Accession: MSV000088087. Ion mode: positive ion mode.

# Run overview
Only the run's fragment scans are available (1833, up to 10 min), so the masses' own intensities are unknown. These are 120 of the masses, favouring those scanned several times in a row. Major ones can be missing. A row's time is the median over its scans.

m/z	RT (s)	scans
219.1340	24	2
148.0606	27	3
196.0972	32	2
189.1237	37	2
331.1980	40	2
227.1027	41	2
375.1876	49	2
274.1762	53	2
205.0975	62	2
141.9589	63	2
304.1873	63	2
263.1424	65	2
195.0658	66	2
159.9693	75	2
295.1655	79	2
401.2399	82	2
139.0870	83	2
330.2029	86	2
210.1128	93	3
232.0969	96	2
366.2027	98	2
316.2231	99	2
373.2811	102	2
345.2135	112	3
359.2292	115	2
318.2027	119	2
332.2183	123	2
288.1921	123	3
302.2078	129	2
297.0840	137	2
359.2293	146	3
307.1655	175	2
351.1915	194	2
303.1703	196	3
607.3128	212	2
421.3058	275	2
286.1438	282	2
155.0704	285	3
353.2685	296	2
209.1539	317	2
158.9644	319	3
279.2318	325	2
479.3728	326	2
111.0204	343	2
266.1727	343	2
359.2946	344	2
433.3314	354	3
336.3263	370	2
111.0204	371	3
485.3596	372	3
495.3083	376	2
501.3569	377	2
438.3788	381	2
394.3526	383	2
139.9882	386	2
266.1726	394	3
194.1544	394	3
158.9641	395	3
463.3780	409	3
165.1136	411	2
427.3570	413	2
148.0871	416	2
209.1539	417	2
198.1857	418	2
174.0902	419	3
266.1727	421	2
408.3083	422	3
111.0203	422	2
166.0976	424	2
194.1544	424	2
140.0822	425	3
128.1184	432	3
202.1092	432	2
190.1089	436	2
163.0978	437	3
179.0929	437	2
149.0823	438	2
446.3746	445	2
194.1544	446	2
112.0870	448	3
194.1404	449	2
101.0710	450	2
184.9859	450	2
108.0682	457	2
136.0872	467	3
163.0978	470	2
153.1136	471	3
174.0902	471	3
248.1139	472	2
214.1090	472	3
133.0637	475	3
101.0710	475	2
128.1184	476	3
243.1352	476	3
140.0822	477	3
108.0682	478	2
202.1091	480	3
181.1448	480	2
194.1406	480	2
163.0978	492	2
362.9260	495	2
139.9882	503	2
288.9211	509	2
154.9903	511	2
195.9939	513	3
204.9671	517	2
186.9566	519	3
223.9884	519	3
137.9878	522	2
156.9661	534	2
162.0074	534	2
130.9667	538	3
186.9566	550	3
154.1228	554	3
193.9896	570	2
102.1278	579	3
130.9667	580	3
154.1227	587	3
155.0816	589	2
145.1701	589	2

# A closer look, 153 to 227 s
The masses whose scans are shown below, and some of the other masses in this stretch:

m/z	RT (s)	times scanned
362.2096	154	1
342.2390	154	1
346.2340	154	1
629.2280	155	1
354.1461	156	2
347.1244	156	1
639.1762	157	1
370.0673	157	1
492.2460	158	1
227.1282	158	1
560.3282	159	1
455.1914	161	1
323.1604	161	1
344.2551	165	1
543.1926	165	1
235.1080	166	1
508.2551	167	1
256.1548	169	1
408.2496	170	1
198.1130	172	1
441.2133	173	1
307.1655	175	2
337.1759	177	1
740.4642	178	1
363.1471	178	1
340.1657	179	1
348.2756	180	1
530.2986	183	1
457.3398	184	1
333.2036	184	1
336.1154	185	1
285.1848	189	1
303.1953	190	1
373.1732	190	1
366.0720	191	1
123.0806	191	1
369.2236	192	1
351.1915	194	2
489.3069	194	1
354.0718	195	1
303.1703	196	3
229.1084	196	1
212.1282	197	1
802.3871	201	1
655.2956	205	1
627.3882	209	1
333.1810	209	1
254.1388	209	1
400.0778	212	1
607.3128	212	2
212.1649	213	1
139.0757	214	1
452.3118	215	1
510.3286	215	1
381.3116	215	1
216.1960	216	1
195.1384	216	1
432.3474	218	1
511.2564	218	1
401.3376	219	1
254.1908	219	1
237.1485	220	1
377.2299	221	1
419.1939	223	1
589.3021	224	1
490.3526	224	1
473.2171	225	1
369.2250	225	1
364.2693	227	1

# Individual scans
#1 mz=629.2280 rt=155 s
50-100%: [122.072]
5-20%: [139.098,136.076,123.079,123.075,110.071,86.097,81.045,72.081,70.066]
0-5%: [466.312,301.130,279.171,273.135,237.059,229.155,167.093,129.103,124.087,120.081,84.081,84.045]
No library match. Formula: undetermined. By mass alone: 139.098 C6H11N4+, 136.076 C8H10NO+, 122.072 C6H8N3+, 110.071 C5H8N3+, 86.097 C5H12N+, 81.045 C4H5N2+, 72.081 C4H10N+, 70.066 C4H8N+.

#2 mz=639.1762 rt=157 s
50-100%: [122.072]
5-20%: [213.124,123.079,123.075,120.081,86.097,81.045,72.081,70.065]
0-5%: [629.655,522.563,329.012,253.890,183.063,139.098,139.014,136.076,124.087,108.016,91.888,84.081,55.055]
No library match. Formula: undetermined. By mass alone: 122.072 C6H8N3+, 120.081 C8H10N+, 86.097 C5H12N+, 81.045 C4H5N2+, 72.081 C4H10N+, 70.065 C4H8N+.

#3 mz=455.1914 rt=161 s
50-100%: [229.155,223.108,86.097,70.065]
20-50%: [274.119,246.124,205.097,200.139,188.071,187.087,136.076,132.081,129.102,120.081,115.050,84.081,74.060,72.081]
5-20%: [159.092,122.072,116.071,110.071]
C23H27N4O6+; most likely C23H26N4O6 as [M+H]+. No structure assigned.
Ranked candidates for C23H26N4O6 [M+H]+:
- NC(CO)C(=O)NC(Cc1c[nH]c2ccccc12)C(=O)NC(Cc1ccc(O)cc1)C(=O)O 26%
- none of these 74%
Peak assignments:
- m/z 70.065 C4H8N+
- m/z 72.081 C4H10N+
- m/z 74.060 C3H8NO+
- m/z 84.081 C5H10N+
- m/z 86.097 C5H12N+
- m/z 110.071 C5H8N3+
- m/z 115.050 C4H7N2O2+
- m/z 116.071 C5H10NO2+
- m/z 120.081 C8H10N+
- m/z 122.072 C6H8N3+
- m/z 129.102 C6H13N2O+
- m/z 132.081 C9H10N+
- m/z 136.076 C8H10NO+
- m/z 159.092 C10H11N2+
- m/z 187.087 C11H11N2O+
- m/z 188.071 C11H10NO2+
- m/z 200.139 C9H18N3O2+
- m/z 205.097 C11H13N2O2+
- m/z 223.108 C11H15N2O3+
- m/z 229.155 C11H21N2O3+
- m/z 246.124 C13H16N3O2+
- m/z 274.119 C14H16N3O3+

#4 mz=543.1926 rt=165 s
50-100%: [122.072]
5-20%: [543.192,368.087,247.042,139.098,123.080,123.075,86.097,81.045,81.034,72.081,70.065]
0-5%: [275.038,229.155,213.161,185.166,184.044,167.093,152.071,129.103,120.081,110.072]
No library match. Formula: undetermined. By mass alone: 139.098 C6H11N4+, 122.072 C6H8N3+, 86.097 C5H12N+, 81.045 C4H5N2+, 81.034 C5H5O+, 72.081 C4H10N+, 70.065 C4H8N+.

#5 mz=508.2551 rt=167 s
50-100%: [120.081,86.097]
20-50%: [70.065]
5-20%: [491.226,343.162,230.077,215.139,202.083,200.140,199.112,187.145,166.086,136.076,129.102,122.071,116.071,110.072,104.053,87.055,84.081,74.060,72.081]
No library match. Tentative formulas, best first: C27H34N5O5+, score 0.53. The first would be C27H33N5O5 as [M+H]+. Under C27H34N5O5+: assigned ions: 230.077 C8H12N3O5+, 215.139 C10H19N2O3+, 202.083 C7H12N3O4+, 200.140 C9H18N3O2+, 199.112 C14H15O+, 187.145 C9H19N2O2+, 166.086 C9H12NO2+, 136.076 C8H10NO+, 129.102 C6H13N2O+, 122.071 C6H8N3+, 120.081 C8H10N+, 116.071 C5H10NO2+, 110.072 C5H8N3+, 87.055 C3H7N2O+, 86.097 C5H12N+, 84.081 C5H10N+, 74.060 C3H8NO+, 72.081 C4H10N+, 70.065 C4H8N+.

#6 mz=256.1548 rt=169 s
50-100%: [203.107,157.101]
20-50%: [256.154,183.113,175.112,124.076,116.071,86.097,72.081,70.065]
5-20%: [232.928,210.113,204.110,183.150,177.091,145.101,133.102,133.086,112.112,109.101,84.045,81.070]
Ion formula probably C13H22NO4+. This scan alone may not settle the call.
Peak assignments:
- m/z 81.070 C6H9+
- m/z 109.101 C8H13+
- m/z 133.086 C6H13O3+
- m/z 133.102 C10H13+
- m/z 145.101 C11H13+
- m/z 157.101 C12H13+
- m/z 175.112 C12H15O+
- m/z 177.091 C11H13O2+
- m/z 203.107 C13H15O2+ loss of 2 H2O + NH3
- m/z 210.113 C11H16NO3+ loss of C2H6O
- m/z 256.154 C13H22NO4+ (precursor)

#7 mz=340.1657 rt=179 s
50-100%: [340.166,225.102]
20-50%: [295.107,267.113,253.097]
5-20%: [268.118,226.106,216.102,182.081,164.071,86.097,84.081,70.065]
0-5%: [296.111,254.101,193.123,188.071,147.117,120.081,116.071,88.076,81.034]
Ion formula probably C19H22N3O3+.
Peak assignments:
- m/z 70.065 C4H8N+
- m/z 81.034 C5H5O+
- m/z 84.081 C5H10N+
- m/z 86.097 C5H12N+
- m/z 88.076 C4H10NO+
- m/z 116.071 C5H10NO2+
- m/z 120.081 C8H10N+
- m/z 147.117 C11H15+
- m/z 164.071 C9H10NO2+
- m/z 182.081 C9H12NO3+
- m/z 188.071 C11H10NO2+
- m/z 193.123 C12H17O2+
- m/z 216.102 C13H14NO2+
- m/z 225.102 C14H13N2O+
- m/z 253.097 C15H13N2O2+ loss of C4H9NO
- m/z 267.113 C16H15N2O2+ loss of C3H7NO
- m/z 295.107 C17H15N2O3+ loss of C2H7N
- m/z 340.166 C19H22N3O3+ (precursor)

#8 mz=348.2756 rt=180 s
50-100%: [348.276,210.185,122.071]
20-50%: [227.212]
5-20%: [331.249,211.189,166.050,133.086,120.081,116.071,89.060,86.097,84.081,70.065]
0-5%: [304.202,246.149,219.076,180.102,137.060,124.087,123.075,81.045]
Ion formula probably C18H38NO5+. This ion alone may not settle the call.

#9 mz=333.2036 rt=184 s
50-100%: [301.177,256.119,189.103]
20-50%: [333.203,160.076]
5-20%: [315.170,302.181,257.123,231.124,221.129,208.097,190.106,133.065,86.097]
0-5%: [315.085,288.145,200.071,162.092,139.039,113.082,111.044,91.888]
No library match. Formula: undetermined. Precursor loses CH4O to 301.177. By mass alone: 86.097 C5H12N+.

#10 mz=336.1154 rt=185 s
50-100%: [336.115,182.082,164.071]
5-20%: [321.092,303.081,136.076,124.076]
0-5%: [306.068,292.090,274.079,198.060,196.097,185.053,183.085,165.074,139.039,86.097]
Ion formula probably C16H16F2N3O3+.
Peak assignments:
- m/z 124.076 C7H10NO+
- m/z 164.071 C9H10NO2+
- m/z 182.082 C9H12NO3+
- m/z 336.115 C16H16F2N3O3+ (precursor)

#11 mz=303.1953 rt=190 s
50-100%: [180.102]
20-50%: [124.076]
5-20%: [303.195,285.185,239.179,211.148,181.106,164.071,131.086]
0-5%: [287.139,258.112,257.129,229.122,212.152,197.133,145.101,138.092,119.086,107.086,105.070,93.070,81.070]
Ion formula C19H27O3+; adduct and structure open. This scan alone may not settle the call. Some main peaks are unassigned, so the spectrum may be mixed.

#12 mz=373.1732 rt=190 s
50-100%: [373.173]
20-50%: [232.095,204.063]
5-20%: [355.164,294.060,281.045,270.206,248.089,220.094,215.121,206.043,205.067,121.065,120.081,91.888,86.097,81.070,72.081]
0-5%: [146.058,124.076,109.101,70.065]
Ion formula probably C18H26N2NaO5+.
Ranked candidates for C18H26N2O5 [M+Na]+:
- CCC(CC)Nc1cc(C(=O)O)ccc1N1C(=O)CCC1(CO)CO 22%
- none of these 78%
Peak assignments:
- m/z 70.065 C4H8N+
- m/z 72.081 C4H10N+
- m/z 81.070 C6H9+
- m/z 86.097 C5H12N+
- m/z 109.101 C8H13+
- m/z 120.081 C8H10N+
- m/z 121.065 C8H9O+
- m/z 124.076 C7H10NO+
- m/z 146.058 C7H9NNaO+
- m/z 204.063 C9H11NNaO3+
- m/z 206.043 C8H9NNaO4+
- m/z 220.094 C10H15NNaO3+
- m/z 232.095 C11H15NNaO3+
- m/z 248.089 C11H15NNaO4+
- m/z 373.173 C18H26N2NaO5+ (precursor)

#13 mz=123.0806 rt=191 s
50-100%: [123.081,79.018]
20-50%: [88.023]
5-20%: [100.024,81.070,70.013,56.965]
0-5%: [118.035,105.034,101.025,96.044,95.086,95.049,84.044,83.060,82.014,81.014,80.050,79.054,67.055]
C8H11O+; most likely C8H10O as [M+H]+. No structure assigned.

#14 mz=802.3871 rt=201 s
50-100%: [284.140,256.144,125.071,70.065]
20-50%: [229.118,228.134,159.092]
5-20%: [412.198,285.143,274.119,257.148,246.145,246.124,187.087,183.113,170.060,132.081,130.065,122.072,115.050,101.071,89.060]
C40H52N9O9+; most likely C40H51N9O9 as [M+H]+. No structure assigned.
Ranked candidates for C40H51N9O9 [M+H]+:
- CC(C)C(NC(=O)C(CCC(N)=O)NC(=O)C(Cc1c[nH]c2ccccc12)NC(=O)C1CCCN1C(=O)C(Cc1c[nH]c2ccccc12)NC(=O)C(N)CO)C(=O)O (in silico) 12%
- none of these 88%
Peak assignments:
- m/z 70.065 C4H8N+
- m/z 101.071 C4H9N2O+
- m/z 115.050 C4H7N2O2+
- m/z 122.072 C6H8N3+
- m/z 125.071 C6H9N2O+
- m/z 130.065 C9H8N+
- m/z 132.081 C9H10N+
- m/z 159.092 C10H11N2+
- m/z 170.060 C11H8NO+
- m/z 183.113 C9H15N2O2+
- m/z 187.087 C11H11N2O+
- m/z 228.134 C10H18N3O3+
- m/z 229.118 C10H17N2O4+
- m/z 246.124 C13H16N3O2+
- m/z 246.145 C10H20N3O4+
- m/z 256.144 C15H18N3O+
- m/z 274.119 C14H16N3O3+
- m/z 284.140 C16H18N3O2+

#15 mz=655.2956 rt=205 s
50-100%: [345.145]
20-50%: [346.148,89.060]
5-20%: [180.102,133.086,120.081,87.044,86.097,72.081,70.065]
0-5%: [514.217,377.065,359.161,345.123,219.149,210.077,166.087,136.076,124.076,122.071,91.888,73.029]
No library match. Formula: undetermined. By mass alone: 133.086 C6H13O3+, 120.081 C8H10N+, 89.060 C4H9O2+, 87.044 C4H7O2+, 86.097 C5H12N+, 72.081 C4H10N+, 70.065 C4H8N+.

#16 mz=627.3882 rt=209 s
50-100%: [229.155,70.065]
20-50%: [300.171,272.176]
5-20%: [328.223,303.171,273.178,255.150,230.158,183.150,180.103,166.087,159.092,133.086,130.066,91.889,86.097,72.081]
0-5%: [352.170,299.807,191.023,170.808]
C33H51N6O6+; most likely C33H50N6O6 as [M+H]+. No structure assigned. Likely class: Polypeptides.
Peak assignments:
- m/z 70.065 C4H8N+
- m/z 72.081 C4H10N+
- m/z 86.097 C5H12N+
- m/z 130.066 C9H8N+
- m/z 159.092 C10H11N2+
- m/z 166.087 C9H12NO2+
- m/z 180.103 C10H14NO2+
- m/z 183.150 C10H19N2O+
- m/z 229.155 C11H21N2O3+
- m/z 255.150 C16H19N2O+
- m/z 272.176 C16H22N3O+
- m/z 300.171 C17H22N3O2+
- m/z 303.171 C17H23N2O3+
- m/z 328.223 C16H30N3O4+

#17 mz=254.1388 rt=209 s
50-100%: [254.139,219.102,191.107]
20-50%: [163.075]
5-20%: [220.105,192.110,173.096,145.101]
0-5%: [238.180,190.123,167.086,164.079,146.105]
Best structure, with high confidence: Ibuprofen carboxy acid, CC(Cc1ccc(C(C)C(=O)O)cc1)C(=O)O (C13H16O4, [M+NH4]+). Likely class: Phenylpropanoic acids.
Ranked candidates for C13H16O4 [M+NH4]+:
- Ibuprofen carboxy acid, CC(Cc1ccc(C(C)C(=O)O)cc1)C(=O)O 92%
- none of these 8%
Peak assignments:
- m/z 145.101 C11H13+
- m/z 163.075 C10H11O2+ loss of C3H9NO2
- m/z 173.096 C12H13O+
- m/z 191.107 C12H15O2+ loss of CH5NO2
- m/z 219.102 C13H15O3+ loss of H2O + NH3
- m/z 254.139 C13H20NO4+ (precursor)

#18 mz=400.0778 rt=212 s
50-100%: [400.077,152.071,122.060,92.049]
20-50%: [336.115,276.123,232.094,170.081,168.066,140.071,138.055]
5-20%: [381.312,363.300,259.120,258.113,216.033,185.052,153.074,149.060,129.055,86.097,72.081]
[M+H]+ of C16H15F2N3O5S, probably COc1ccnc(CS(=O)(=O)c2nc3ccc(OC(F)F)cc3[nH]2)c1OC. Likely class: Benzimidazoles.
Ranked candidates for C16H15F2N3O5S [M+H]+:
- COc1ccnc(CS(=O)(=O)c2nc3ccc(OC(F)F)cc3[nH]2)c1OC 77%
- none of these 23%
Peak assignments:
- m/z 72.081 C4H10N+
- m/z 86.097 C5H12N+
- m/z 92.049 C6H6N+
- m/z 122.060 C7H8NO+
- m/z 129.055 C6H9O3+
- m/z 149.060 C9H9O2+
- m/z 152.071 C8H10NO2+ (*Cc1nccc(OC)c1OC)
- m/z 185.052 C8H7F2N2O+ (*c1nc2ccc(OC(F)F)cc2[nH]1)
- m/z 216.033 C8H10NO4S+ (*S(=O)(=O)Cc1nccc(OC)c1OC)
- m/z 232.094 C14H12F2N+
- m/z 258.113 C15H16NO3+
- m/z 336.115 C16H16F2N3O3+ loss of O2S
- m/z 400.077 C16H16F2N3O5S+ (precursor)

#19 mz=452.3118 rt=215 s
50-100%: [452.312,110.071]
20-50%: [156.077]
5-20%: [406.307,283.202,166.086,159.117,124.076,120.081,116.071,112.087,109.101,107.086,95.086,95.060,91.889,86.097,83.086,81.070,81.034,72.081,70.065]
Ion formula probably C24H42N3O5+.
Ranked candidates for C24H41N3O5 [M+H]+:
- O=C(O)CCCCCCCCCCCCCCCCC(=O)NC(Cc1cnc[nH]1)C(=O)O (in silico) 21%
- none of these 79%
Peak assignments:
- m/z 70.065 C4H8N+
- m/z 72.081 C4H10N+
- m/z 81.034 C5H5O+
- m/z 81.070 C6H9+
- m/z 83.086 C6H11+
- m/z 86.097 C5H12N+
- m/z 95.060 C5H7N2+
- m/z 95.086 C7H11+
- m/z 107.086 C8H11+
- m/z 109.101 C8H13+
- m/z 110.071 C5H8N3+
- m/z 112.087 C5H10N3+
- m/z 116.071 C5H10NO2+
- m/z 120.081 C8H10N+
- m/z 124.076 C7H10NO+
- m/z 156.077 C6H10N3O2+
- m/z 159.117 C12H15+
- m/z 166.086 C9H12NO2+
- m/z 283.202 C15H27N2O3+
- m/z 406.307 C23H40N3O3+ loss of CH2O2
- m/z 452.312 C24H42N3O5+ (precursor)

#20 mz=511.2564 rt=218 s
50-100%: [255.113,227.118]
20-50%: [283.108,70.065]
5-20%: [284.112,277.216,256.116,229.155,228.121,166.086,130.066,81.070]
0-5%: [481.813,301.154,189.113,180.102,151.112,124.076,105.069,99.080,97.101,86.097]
C27H35N4O6+; most likely C27H34N4O6 as [M+H]+. No structure assigned.
Peak assignments:
- m/z 70.065 C4H8N+
- m/z 81.070 C6H9+
- m/z 86.097 C5H12N+
- m/z 97.101 C7H13+
- m/z 99.080 C6H11O+
- m/z 130.066 C9H8N+
- m/z 166.086 C9H12NO2+
- m/z 180.102 C10H14NO2+
- m/z 189.113 C9H17O4+
- m/z 227.118 C14H15N2O+
- m/z 229.155 C11H21N2O3+
- m/z 255.113 C15H15N2O2+
- m/z 277.216 C18H29O2+
- m/z 283.108 C16H15N2O3+

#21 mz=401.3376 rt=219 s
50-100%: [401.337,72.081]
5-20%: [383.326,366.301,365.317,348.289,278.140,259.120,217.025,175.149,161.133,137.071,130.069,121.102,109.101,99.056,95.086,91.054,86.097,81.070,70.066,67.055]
Ion formula probably C22H45N2O4+.
Peak assignments:
- m/z 67.055 C5H7+
- m/z 70.066 C4H8N+
- m/z 72.081 C4H10N+
- m/z 81.070 C6H9+
- m/z 86.097 C5H12N+
- m/z 91.054 C7H7+
- m/z 95.086 C7H11+
- m/z 99.056 C4H7N2O+
- m/z 109.101 C8H13+
- m/z 121.102 C9H13+
- m/z 137.071 C7H9N2O+
- m/z 161.133 C12H17+
- m/z 175.149 C13H19+
- m/z 348.289 C22H38NO2+ loss of 2 H2O + NH3
- m/z 365.317 C22H41N2O2+ loss of 2 H2O
- m/z 366.301 C22H40NO3+ loss of H2O + NH3
- m/z 401.337 C22H45N2O4+ (precursor)

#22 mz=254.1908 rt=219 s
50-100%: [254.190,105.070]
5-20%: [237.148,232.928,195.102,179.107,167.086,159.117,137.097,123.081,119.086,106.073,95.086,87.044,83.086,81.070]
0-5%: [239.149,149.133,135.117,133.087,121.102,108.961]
Ion formula C18H24N+; adduct and structure open.
Peak assignments:
- m/z 81.070 C6H9+
- m/z 83.086 C6H11+
- m/z 95.086 C7H11+
- m/z 105.070 C8H9+
- m/z 119.086 C9H11+
- m/z 121.102 C9H13+
- m/z 135.117 C10H15+
- m/z 149.133 C11H17+
- m/z 159.117 C12H15+ loss of C6H9N
- m/z 167.086 C13H11+ loss of C5H13N
- m/z 254.190 C18H24N+ (precursor)

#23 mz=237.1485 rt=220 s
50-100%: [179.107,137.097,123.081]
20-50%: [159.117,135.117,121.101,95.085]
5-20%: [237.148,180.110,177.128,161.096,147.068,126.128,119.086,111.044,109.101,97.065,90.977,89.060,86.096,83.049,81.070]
Precursor ion composition C14H21O3+; no structure assigned.
Peak assignments:
- m/z 81.070 C6H9+
- m/z 83.049 C5H7O+
- m/z 95.085 C7H11+
- m/z 97.065 C6H9O+
- m/z 109.101 C8H13+
- m/z 111.044 C6H7O2+
- m/z 119.086 C9H11+
- m/z 121.101 C9H13+
- m/z 123.081 C8H11O+
- m/z 135.117 C10H15+
- m/z 137.097 C9H13O+
- m/z 159.117 C12H15+ loss of C2H6O3
- m/z 161.096 C11H13O+ loss of C3H8O2
- m/z 177.128 C12H17O+ loss of C2H4O2
- m/z 179.107 C11H15O2+ loss of C3H6O
- m/z 237.148 C14H21O3+ (precursor)

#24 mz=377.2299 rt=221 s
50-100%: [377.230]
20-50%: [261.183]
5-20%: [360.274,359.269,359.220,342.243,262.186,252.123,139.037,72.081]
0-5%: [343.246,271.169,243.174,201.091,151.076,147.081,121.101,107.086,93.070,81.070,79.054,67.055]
C20H34NaO5+; most likely C20H34O5 as [M+Na]+. No structure assigned. Likely class: Fatty Acyls.
Peak assignments:
- m/z 67.055 C5H7+
- m/z 79.054 C6H7+
- m/z 81.070 C6H9+
- m/z 93.070 C7H9+
- m/z 107.086 C8H11+
- m/z 121.101 C9H13+
- m/z 139.037 C5H8NaO3+
- m/z 147.081 C10H11O+
- m/z 151.076 C9H11O2+
- m/z 201.091 C13H13O2+
- m/z 243.174 C17H23O+
- m/z 261.183 C15H26NaO2+
- m/z 271.169 C18H23O2+
- m/z 359.220 C20H32NaO4+ loss of H2O
- m/z 377.230 C20H34NaO5+ (precursor)

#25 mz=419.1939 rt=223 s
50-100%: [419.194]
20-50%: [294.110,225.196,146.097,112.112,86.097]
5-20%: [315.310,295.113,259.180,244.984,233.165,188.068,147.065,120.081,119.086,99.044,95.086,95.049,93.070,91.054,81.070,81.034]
Ion formula C23H28N2NaO4+; adduct and structure open. This ion alone may not settle the call.
Peak assignments:
- m/z 81.034 C5H5O+
- m/z 81.070 C6H9+
- m/z 86.097 C5H12N+
- m/z 91.054 C7H7+
- m/z 93.070 C7H9+
- m/z 95.049 C6H7O+
- m/z 95.086 C7H11+
- m/z 99.044 C5H7O2+
- m/z 112.112 C7H14N+
- m/z 119.086 C9H11+
- m/z 120.081 C8H10N+
- m/z 146.097 C10H12N+
- m/z 147.065 C6H11O4+
- m/z 188.068 C9H11NNaO2+
- m/z 233.165 C14H21N2O+
- m/z 259.180 C16H23N2O+
- m/z 294.110 C16H17NNaO3+
- m/z 419.194 C23H28N2NaO4+ (precursor)

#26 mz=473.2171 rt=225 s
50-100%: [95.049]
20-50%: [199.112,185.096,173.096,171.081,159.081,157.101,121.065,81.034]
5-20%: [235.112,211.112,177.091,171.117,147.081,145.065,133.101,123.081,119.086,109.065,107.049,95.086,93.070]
Ion formula C26H33O8+; adduct and structure open.
Peak assignments:
- m/z 81.034 C5H5O+
- m/z 93.070 C7H9+
- m/z 95.049 C6H7O+
- m/z 95.086 C7H11+
- m/z 107.049 C7H7O+
- m/z 109.065 C7H9O+
- m/z 119.086 C9H11+
- m/z 121.065 C8H9O+
- m/z 123.081 C8H11O+
- m/z 133.101 C10H13+
- m/z 145.065 C10H9O+
- m/z 147.081 C10H11O+
- m/z 157.101 C12H13+
- m/z 159.081 C11H11O+
- m/z 171.081 C12H11O+
- m/z 171.117 C13H15+
- m/z 173.096 C12H13O+
- m/z 177.091 C11H13O2+
- m/z 185.096 C13H13O+
- m/z 199.112 C14H15O+
- m/z 211.112 C15H15O+
- m/z 235.112 C17H15O+

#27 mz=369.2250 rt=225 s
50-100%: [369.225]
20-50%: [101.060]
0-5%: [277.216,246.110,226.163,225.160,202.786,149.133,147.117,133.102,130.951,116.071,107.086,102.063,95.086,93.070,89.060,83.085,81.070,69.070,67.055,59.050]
C18H34NaO6+; most likely C18H34O6 as [M+Na]+. No structure assigned. This ion alone may not settle the call.
Peak assignments:
- m/z 59.050 C3H7O+
- m/z 81.070 C6H9+
- m/z 101.060 C5H9O2+
- m/z 277.216 C18H29O2+
- m/z 369.225 C18H34NaO6+ (precursor)

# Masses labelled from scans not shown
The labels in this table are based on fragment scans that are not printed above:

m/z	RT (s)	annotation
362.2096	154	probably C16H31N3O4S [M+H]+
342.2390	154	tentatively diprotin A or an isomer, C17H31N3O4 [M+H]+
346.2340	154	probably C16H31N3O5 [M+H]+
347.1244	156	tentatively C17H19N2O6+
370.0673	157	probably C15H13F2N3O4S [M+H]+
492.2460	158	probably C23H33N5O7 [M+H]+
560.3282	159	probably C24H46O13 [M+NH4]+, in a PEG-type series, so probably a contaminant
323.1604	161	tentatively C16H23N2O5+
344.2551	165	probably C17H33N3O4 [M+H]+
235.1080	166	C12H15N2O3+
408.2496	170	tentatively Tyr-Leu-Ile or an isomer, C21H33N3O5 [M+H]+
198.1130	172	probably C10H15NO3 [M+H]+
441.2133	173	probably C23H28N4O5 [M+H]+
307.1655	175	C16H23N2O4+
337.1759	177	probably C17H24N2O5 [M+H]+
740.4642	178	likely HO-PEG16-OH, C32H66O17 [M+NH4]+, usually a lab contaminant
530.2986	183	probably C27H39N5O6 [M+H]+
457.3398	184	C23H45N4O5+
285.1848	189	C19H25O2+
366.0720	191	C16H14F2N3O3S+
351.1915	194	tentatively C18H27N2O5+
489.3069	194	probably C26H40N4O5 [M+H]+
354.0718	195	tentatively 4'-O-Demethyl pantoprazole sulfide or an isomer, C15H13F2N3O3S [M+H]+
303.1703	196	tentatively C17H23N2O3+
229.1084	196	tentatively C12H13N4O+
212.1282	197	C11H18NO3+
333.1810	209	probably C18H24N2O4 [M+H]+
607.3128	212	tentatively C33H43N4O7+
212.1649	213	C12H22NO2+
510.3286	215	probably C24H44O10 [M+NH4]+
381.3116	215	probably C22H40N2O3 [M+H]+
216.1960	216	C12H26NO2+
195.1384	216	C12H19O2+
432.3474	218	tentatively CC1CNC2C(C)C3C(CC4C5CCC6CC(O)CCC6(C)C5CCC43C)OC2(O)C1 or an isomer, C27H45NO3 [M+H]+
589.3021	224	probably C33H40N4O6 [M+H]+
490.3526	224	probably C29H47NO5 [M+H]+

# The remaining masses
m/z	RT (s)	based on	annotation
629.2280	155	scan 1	no label
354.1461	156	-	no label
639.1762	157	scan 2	no label
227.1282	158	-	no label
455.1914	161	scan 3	probably C23H26N4O6 [M+H]+
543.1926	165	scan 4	no label
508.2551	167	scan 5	no label
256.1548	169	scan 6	tentatively C13H22NO4+
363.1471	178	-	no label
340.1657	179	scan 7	tentatively C19H22N3O3+
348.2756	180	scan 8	tentatively C18H38NO5+
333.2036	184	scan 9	no label
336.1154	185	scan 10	tentatively C16H16F2N3O3+
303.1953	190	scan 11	probably C19H27O3+ (the spectrum may be mixed)
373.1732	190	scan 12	tentatively C18H26N2NaO5+
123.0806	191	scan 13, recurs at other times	probably C8H10O [M+H]+ (perhaps background, or a peak's tail)
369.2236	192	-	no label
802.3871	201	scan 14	probably C40H51N9O9 [M+H]+
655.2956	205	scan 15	no label
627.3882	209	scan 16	probably C33H50N6O6 [M+H]+
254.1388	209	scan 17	Ibuprofen carboxy acid, C13H16O4 [M+NH4]+
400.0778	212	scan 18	likely COc1ccnc(CS(=O)(=O)c2nc3ccc(OC(F)F)cc3[nH]2)c1OC, C16H15F2N3O5S [M+H]+
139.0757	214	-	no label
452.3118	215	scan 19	tentatively C24H42N3O5+
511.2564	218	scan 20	probably C27H34N4O6 [M+H]+
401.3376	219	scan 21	tentatively C22H45N2O4+
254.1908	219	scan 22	C18H24N+
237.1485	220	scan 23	C14H21O3+
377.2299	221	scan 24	probably C20H34O5 [M+Na]+
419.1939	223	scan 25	probably C23H28N2NaO4+
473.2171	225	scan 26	C26H33O8+
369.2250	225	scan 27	probably C18H34O6 [M+Na]+
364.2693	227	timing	probably [M+NH4]+ of the molecule that gives 369.2250 (C18H34O6)

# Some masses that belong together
- At 225 s, 2 masses probably come from one molecule, C18H34O6: 369.2250 [M+Na]+ and 364.2693 [M+NH4]+.